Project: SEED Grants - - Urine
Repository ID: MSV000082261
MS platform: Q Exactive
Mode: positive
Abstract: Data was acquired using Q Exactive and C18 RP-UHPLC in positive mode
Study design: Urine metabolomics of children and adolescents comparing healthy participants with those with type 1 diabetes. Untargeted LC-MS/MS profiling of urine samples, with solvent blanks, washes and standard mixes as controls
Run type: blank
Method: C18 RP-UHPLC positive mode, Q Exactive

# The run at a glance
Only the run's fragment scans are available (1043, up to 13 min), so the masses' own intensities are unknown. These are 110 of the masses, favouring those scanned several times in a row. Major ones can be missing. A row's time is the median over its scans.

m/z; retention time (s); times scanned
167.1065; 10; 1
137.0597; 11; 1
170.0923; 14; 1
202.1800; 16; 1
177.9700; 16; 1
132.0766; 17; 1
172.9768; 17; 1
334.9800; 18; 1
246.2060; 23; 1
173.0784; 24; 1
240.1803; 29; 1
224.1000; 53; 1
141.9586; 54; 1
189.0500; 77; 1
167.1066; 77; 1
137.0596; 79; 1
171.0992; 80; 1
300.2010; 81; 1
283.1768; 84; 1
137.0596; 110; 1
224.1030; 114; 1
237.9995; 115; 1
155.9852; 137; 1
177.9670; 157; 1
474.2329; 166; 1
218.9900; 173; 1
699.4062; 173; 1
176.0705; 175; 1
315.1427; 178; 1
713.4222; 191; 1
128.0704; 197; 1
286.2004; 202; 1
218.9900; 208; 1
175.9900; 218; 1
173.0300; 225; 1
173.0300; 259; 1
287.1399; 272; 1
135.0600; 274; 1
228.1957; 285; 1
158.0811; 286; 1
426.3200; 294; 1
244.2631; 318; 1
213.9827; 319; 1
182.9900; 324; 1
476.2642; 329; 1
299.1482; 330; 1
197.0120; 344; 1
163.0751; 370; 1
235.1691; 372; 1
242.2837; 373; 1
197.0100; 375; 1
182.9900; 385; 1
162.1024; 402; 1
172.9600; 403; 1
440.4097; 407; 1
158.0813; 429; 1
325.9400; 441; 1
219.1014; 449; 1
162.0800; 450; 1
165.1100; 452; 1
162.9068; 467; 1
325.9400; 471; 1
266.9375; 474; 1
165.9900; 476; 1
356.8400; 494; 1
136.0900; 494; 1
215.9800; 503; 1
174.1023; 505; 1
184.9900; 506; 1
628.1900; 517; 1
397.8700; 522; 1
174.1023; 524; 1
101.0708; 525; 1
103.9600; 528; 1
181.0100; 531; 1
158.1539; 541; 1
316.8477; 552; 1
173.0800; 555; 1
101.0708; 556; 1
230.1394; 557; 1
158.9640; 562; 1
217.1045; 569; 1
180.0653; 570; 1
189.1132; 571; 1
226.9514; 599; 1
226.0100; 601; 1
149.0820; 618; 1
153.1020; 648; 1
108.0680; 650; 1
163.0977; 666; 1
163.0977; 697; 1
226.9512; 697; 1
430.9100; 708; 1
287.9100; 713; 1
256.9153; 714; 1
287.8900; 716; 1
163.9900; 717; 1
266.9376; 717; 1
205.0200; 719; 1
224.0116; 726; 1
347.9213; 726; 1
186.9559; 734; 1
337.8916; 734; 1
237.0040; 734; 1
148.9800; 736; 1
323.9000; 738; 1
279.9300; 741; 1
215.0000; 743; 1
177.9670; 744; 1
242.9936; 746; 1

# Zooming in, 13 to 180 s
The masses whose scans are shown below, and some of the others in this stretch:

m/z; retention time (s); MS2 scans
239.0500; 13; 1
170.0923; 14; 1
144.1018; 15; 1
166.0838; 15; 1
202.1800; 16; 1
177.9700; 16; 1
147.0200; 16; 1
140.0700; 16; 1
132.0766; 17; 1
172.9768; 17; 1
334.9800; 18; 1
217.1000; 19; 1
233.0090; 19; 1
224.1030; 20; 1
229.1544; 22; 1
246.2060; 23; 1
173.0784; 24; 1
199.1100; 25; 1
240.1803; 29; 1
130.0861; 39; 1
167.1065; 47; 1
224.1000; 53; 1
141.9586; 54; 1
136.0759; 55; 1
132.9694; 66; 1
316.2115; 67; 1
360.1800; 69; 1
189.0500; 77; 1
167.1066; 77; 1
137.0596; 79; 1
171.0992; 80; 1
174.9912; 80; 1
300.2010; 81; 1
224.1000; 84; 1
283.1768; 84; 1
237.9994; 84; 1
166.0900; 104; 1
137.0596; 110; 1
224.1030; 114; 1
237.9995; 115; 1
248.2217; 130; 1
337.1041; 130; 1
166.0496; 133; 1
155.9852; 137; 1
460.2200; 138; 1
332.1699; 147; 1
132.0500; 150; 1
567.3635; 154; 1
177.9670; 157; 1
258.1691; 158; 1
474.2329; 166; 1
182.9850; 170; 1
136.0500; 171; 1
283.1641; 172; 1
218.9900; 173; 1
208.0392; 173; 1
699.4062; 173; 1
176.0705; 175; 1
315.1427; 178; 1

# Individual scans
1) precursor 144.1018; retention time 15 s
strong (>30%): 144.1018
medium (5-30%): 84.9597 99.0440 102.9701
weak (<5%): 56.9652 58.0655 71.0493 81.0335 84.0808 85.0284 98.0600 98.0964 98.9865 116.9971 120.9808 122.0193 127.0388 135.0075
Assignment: Tentative composition C7H14NO2+.

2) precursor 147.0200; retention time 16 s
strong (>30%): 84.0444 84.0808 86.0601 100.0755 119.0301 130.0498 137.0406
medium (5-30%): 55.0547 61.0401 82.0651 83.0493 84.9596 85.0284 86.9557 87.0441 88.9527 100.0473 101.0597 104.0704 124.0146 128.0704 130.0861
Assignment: Small ions: 87.0441 C4H7O2+, 85.0284 C4H5O2+, 84.0444 C4H6NO+, 83.0493 C5H7O+, 55.0547 C4H7+.

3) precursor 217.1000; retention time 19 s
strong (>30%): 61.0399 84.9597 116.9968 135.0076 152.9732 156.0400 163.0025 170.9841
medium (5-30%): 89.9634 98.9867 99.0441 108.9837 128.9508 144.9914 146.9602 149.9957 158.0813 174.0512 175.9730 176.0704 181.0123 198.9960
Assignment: Small ions: 99.0441 C5H7O2+.

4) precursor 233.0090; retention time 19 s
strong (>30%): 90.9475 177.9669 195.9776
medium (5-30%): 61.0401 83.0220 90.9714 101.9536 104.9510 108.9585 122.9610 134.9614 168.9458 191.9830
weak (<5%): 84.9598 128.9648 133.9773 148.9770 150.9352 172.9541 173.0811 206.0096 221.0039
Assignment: Likely inorganic or metal-containing ion.

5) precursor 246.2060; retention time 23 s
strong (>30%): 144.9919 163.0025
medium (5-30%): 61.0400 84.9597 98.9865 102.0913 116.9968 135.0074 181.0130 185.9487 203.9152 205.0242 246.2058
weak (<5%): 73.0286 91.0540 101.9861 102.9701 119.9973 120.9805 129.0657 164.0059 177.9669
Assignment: Tentative composition C13H28NO3+. Much of the strong signal is not assigned to this ion.

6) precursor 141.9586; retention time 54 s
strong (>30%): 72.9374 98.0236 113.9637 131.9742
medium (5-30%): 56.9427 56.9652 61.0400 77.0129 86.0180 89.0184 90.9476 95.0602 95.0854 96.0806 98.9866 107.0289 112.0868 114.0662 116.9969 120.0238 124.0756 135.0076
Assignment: Reads as iron adduct ion (FeC3H4NO2+).

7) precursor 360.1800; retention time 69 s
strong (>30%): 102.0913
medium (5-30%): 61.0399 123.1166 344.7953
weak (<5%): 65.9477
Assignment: Tentative composition C20H26NO5+.
Assigned peaks: 102.0913 C5H12NO+; 123.1166 C9H15+

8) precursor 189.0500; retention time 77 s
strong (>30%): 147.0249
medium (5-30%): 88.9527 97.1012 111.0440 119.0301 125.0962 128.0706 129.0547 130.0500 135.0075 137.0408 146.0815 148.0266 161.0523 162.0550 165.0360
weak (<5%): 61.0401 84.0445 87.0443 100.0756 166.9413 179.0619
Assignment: Small ions: 130.0500 C5H8NO3+, 111.0440 C6H7O2+.

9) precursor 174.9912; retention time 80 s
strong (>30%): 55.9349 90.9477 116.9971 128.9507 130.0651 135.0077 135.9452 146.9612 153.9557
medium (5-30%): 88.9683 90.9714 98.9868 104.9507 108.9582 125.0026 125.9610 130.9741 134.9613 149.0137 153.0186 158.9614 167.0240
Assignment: Likely inorganic or metal-containing ion.

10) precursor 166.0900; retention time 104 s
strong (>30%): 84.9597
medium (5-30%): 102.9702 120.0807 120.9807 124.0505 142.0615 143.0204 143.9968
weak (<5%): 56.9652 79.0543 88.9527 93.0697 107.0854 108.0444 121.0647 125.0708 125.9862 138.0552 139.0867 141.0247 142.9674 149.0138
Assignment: Not annotated.

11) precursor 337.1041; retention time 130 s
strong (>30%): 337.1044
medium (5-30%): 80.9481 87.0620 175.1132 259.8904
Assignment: Composition C18H18NaO5+; not identified further. Another ion of the same compound would help confirm this.

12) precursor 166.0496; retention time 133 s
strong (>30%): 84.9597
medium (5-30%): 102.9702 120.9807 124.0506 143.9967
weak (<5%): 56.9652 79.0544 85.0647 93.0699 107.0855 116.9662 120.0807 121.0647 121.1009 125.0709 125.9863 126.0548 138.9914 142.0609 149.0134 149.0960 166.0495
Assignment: Reads as calcium adduct ion (CaC2H12N3O3+).

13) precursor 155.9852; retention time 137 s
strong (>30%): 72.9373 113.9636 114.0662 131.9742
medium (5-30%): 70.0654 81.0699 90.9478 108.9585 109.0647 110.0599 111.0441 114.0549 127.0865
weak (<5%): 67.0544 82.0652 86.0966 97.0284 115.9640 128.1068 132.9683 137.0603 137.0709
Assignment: Reads as iron adduct ion (FeC3H6N3O+).

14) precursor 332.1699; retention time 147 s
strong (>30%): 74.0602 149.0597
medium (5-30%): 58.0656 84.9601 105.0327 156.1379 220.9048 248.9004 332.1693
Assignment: Tentative formulas, best first: C15H26NO7+ 0.81. If C15H26NO7+: assigned ions: 156.1379 C9H18NO+, 149.0597 C9H9O2+, 105.0327 C7H5O+.

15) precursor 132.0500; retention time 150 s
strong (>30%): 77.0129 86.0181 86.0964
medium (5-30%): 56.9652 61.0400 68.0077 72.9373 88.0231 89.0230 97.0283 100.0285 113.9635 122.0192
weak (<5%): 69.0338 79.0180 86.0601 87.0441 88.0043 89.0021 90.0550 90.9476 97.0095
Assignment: No annotation.

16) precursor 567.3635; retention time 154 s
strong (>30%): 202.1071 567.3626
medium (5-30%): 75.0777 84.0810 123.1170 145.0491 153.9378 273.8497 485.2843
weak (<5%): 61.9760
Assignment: Ion C30H51N2O8+, likely [M+H]+ of C30H50N2O8; structure open.
Assigned peaks: 84.0810 C5H10N+; 123.1170 C9H15+; 145.0491 C6H9O4+; 202.1071 C9H16NO4+; 485.2843 C24H41N2O8+ (C6H10 lost); 567.3626 C30H51N2O8+ (precursor)

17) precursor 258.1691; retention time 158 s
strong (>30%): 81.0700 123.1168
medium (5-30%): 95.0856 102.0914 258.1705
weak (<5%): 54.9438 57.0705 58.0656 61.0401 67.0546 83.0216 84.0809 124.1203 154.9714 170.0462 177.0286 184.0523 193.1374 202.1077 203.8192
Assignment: Ion C13H24NO4+, likely [M+NH4]+ of C13H20O4; structure open.
Assigned peaks: 81.0700 C6H9+; 95.0856 C7H11+; 123.1168 C9H15+; 258.1705 C13H24NO4+ (precursor)

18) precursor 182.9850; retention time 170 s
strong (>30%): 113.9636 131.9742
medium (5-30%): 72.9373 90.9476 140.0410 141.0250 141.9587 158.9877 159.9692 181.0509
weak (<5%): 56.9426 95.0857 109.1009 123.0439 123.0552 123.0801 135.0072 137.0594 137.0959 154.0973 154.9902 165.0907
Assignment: Likely inorganic or metal-containing ion.

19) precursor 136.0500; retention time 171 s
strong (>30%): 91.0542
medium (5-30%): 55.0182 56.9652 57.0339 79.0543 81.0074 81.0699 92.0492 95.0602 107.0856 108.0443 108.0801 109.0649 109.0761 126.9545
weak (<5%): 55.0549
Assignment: Small ions: 108.0443 C6H6NO+, 92.0492 C6H6N+, 91.0542 C7H7+, 81.0699 C6H9+, 79.0543 C6H7+, 57.0339 C3H5O+, 55.0182 C3H3O+.

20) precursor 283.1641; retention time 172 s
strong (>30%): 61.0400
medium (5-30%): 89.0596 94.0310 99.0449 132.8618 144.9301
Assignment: Small ions: 89.0596 C4H9O2+. Tentative formulas, best first: C14H23N2O4+ 0.22.

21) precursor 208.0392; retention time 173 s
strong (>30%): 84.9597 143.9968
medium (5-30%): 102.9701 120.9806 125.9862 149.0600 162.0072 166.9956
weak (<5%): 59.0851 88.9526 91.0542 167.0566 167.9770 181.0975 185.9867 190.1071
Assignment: Reads as calcium adduct ion (CaC7H10N3O2+).

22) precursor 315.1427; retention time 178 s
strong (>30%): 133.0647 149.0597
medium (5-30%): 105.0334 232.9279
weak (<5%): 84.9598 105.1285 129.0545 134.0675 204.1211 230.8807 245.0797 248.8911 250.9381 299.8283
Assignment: Tentative formulas, best first: C15H23O7+ 0.56. Top candidate: [M+H]+ of C15H22O7. If C15H23O7+: assigned product ions: 149.0597 C9H9O2+, 133.0647 C9H9O+, 105.0334 C7H5O+.

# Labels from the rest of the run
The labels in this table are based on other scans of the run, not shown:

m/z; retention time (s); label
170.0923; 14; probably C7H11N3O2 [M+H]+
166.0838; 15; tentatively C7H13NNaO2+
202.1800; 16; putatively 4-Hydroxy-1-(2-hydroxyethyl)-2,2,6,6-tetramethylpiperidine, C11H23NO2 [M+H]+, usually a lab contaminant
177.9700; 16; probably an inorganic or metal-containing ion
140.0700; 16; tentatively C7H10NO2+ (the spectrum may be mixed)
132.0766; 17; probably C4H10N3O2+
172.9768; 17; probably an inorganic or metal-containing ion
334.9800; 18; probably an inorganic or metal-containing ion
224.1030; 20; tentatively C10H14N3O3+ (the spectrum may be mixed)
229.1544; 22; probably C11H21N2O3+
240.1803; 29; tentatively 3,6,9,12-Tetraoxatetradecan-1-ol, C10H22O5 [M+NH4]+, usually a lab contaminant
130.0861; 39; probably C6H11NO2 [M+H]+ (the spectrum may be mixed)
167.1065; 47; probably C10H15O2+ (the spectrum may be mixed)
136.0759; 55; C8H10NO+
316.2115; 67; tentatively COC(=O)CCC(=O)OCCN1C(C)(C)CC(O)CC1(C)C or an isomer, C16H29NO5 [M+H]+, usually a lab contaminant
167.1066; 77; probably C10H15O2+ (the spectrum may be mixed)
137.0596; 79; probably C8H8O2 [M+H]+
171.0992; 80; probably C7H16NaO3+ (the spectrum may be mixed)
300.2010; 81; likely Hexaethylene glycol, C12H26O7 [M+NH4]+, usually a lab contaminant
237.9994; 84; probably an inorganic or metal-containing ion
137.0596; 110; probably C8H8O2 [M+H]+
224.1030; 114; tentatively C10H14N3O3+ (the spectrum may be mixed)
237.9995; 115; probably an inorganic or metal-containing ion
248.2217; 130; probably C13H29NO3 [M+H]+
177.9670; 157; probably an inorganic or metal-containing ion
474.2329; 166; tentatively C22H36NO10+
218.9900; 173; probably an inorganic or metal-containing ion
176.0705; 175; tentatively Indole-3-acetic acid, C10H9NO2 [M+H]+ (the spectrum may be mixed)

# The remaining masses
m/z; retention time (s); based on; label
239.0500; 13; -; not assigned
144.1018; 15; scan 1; tentatively C7H14NO2+
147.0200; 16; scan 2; not assigned
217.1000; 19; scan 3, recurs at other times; not assigned (perhaps background, or a peak's tail)
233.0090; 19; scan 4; probably an inorganic or metal-containing ion
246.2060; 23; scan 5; tentatively C13H28NO3+ (the spectrum may be mixed)
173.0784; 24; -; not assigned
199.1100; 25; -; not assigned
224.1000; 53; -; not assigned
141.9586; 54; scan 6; probably an iron adduct ion
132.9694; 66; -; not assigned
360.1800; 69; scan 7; tentatively C20H26NO5+
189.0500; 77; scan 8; not assigned
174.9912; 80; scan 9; probably an inorganic or metal-containing ion
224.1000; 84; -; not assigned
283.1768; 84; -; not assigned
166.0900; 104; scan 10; not assigned
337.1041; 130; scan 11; probably C18H18NaO5+
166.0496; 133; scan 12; probably a calcium adduct ion
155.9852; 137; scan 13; probably an iron adduct ion
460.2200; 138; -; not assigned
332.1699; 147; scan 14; not assigned
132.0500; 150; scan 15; not assigned
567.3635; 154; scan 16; probably C30H50N2O8 [M+H]+
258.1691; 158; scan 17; probably C13H20O4 [M+NH4]+
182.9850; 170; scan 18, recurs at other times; probably an inorganic or metal-containing ion (perhaps background, or a peak's tail)
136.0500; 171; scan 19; not assigned
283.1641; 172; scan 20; not assigned
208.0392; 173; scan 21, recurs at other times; probably a calcium adduct ion (perhaps background, or a peak's tail)
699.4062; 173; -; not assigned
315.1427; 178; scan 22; not assigned